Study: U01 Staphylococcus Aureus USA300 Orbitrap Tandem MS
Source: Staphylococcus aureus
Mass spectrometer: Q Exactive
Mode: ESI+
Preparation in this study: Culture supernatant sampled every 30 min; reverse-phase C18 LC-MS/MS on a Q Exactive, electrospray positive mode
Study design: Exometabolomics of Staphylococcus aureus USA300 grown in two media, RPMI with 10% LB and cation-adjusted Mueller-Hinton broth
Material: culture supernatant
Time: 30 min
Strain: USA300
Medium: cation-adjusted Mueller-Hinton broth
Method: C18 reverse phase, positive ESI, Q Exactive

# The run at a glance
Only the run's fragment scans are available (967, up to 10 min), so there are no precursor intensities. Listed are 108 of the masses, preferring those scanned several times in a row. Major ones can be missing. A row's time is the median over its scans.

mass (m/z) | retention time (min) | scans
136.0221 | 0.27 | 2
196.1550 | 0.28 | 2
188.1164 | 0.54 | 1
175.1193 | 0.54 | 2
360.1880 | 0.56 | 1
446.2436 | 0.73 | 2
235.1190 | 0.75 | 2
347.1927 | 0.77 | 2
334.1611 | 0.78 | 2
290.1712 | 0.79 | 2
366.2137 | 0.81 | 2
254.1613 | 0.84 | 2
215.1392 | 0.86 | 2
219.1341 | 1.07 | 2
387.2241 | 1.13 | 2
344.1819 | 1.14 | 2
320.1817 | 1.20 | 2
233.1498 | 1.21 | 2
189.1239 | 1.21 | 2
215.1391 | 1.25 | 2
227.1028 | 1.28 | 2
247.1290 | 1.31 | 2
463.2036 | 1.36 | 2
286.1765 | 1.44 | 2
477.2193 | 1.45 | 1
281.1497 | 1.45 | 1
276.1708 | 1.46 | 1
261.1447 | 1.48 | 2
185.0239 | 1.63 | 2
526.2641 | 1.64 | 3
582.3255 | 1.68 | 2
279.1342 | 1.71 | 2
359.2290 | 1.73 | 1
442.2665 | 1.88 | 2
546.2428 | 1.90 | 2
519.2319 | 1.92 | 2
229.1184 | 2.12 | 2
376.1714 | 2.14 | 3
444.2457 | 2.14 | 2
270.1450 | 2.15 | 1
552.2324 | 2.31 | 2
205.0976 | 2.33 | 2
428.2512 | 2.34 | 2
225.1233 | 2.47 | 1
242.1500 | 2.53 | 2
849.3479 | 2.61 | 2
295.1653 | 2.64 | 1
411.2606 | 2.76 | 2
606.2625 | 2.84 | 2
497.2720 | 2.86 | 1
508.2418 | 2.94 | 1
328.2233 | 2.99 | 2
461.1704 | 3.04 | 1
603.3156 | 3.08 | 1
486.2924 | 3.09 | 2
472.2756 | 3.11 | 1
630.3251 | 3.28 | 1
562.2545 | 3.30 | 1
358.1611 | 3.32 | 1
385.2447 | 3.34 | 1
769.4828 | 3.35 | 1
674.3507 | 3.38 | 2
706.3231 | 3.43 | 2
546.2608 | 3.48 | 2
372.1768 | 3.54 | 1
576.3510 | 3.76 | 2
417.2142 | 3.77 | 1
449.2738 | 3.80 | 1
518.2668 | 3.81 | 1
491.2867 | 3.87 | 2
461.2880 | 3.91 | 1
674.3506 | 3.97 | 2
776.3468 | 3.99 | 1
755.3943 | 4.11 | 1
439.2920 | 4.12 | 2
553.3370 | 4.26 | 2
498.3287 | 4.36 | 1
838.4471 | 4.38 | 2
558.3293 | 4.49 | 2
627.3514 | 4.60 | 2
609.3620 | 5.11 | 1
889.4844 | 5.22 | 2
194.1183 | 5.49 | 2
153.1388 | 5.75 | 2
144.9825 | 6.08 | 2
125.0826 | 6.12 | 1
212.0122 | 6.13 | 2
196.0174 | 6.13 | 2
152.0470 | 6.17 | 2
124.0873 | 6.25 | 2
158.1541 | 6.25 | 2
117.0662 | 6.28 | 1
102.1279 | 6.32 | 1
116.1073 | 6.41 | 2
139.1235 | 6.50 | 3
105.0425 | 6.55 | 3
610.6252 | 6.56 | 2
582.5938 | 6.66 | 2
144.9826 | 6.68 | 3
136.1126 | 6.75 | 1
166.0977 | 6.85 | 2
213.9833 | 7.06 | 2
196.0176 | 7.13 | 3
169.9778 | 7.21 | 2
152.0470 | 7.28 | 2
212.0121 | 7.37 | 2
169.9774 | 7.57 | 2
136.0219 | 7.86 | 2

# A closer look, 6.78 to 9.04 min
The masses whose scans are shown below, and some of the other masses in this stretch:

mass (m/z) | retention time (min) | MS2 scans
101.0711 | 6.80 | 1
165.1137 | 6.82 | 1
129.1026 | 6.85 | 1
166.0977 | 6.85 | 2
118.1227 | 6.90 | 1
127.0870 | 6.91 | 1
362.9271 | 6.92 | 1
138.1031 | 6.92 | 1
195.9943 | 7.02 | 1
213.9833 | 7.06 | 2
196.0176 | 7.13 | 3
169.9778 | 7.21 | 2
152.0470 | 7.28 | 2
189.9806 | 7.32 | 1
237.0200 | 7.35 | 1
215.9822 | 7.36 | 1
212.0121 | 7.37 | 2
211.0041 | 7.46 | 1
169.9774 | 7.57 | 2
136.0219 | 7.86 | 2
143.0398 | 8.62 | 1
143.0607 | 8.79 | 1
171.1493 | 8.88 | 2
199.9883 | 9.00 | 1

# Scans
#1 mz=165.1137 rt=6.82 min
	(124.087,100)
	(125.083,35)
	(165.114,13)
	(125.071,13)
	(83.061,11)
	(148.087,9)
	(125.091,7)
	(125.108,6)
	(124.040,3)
Composition C8H13N4+; not identified further. Estimated probability 1.00.
Peaks: m/z 165.114 precursor; m/z 148.087 C8H10N3+ (loss of NH3); m/z 125.108 C7H13N2+ (loss of CN2); m/z 125.083 C5H9N4+ (loss of C3H4); m/z 124.087 C6H10N3+ (loss of C2H3N); m/z 83.061 C4H7N2+ (loss of C4H6N2)

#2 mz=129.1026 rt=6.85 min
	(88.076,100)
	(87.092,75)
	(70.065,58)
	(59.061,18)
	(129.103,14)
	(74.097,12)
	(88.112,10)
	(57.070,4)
Composition C6H13N2O+; not identified further. Estimated probability 1.00.
Peaks: m/z 129.103 precursor; m/z 88.076 C4H10NO+ (loss of C2H3N); m/z 87.092 C4H11N2+ (loss of C2H2O); m/z 74.097 C4H12N+ (loss of C2HNO); m/z 70.065 C4H8N+ (loss of C2H5NO); m/z 59.061 C2H7N2+ (loss of C4H6O)

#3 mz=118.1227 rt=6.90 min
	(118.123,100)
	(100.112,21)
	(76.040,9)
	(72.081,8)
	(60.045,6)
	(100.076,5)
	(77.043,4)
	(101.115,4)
[M+H]+ of C6H15NO; best candidate, uncertain: N,N-Diethylethanolamine, CCN(CC)CCO. Estimated probability 0.66. Likely class: Organonitrogen compounds.
Ranked candidates for C6H15NO [M+H]+: N,N-Diethylethanolamine, CCN(CC)CCO 0.66; 3-(propylamino)propan-1-ol, CCCNCCCO 0.06; none of these 0.28
Peaks: m/z 118.123 precursor; m/z 100.112 C6H14N+ (loss of H2O); m/z 72.081 C4H10N+ (loss of C2H6O); m/z 60.045 C2H6NO+ (loss of C4H10)

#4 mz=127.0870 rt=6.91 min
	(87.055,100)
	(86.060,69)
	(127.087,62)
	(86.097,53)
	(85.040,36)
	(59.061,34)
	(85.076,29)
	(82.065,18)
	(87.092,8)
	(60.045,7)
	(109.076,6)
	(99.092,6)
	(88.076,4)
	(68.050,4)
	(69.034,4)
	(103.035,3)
Composition C6H11N2O+; not identified further. Estimated probability 0.96.
Peaks: m/z 127.087 precursor; m/z 109.076 C6H9N2+ (loss of H2O); m/z 99.092 C5H11N2+ (loss of CO); m/z 87.055 C3H7N2O+ (loss of C3H4); m/z 86.060 C4H8NO+ (loss of C2H3N); m/z 85.076 C4H9N2+ (loss of C2H2O); m/z 85.040 C3H5N2O+ (loss of C3H6); m/z 82.065 C5H8N+ (loss of CH3NO); m/z 60.045 C2H6NO+ (loss of C4H5N); m/z 59.061 C2H7N2+ (loss of C4H4O)

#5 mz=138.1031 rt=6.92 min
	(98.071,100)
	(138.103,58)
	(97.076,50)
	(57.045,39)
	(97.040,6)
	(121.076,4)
Composition C7H12N3+; not identified further. Estimated probability 0.99.
Peaks: m/z 138.103 precursor; m/z 121.076 C7H9N2+ (loss of NH3); m/z 98.071 C4H8N3+ (loss of C3H4); m/z 97.076 C5H9N2+ (loss of C2H3N); m/z 57.045 C2H5N2+ (loss of C5H7N)

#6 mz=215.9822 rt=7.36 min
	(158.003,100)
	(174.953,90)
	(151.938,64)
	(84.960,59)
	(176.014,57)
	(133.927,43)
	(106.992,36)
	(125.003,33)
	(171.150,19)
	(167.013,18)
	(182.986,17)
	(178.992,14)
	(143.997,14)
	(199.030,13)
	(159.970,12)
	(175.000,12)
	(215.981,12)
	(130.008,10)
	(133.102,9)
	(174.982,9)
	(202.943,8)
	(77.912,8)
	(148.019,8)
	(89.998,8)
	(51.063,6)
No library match. Formula: undetermined.

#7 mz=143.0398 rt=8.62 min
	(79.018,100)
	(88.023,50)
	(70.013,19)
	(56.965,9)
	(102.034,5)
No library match. Formula: undetermined.

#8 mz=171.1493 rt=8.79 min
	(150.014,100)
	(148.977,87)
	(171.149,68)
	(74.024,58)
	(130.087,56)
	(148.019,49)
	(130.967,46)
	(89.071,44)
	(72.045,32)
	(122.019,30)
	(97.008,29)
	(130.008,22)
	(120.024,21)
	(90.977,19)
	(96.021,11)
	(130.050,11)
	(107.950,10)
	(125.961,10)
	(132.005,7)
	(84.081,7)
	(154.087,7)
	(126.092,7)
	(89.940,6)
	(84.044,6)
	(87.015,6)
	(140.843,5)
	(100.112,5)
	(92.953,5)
Tentative composition C9H19N2O+. This scan alone may not settle the call. Some main peaks are unassigned, so the spectrum may be mixed.

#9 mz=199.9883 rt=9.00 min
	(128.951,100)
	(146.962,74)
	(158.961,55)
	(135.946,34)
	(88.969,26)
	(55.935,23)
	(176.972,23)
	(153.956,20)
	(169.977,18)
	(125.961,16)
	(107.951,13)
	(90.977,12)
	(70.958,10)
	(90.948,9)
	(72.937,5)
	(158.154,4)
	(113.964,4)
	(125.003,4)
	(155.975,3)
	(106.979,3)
Reads as inorganic or metal-containing ion. Estimated probability 0.80.

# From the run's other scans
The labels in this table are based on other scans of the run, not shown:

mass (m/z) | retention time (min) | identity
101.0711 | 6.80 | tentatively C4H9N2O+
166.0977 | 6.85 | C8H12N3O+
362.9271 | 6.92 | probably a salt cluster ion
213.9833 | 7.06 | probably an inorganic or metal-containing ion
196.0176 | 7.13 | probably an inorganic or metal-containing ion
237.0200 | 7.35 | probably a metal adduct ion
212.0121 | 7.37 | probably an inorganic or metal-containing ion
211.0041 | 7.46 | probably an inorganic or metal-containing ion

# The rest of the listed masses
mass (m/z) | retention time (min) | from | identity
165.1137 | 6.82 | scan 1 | C8H13N4+
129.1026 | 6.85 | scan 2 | C6H13N2O+
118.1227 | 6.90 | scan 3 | tentatively N,N-Diethylethanolamine, C6H15NO [M+H]+, usually a lab contaminant
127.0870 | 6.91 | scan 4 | C6H11N2O+
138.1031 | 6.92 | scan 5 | C7H12N3+
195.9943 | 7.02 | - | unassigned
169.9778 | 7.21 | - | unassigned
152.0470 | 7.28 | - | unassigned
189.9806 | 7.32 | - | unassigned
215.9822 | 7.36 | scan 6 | unassigned
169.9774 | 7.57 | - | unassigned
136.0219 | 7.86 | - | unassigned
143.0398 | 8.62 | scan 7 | unassigned
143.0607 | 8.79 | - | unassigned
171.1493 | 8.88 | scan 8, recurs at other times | tentatively C9H19N2O+ (the spectrum may be mixed) (perhaps background, or a peak's tail)
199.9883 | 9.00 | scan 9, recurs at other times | probably an inorganic or metal-containing ion (perhaps background, or a peak's tail)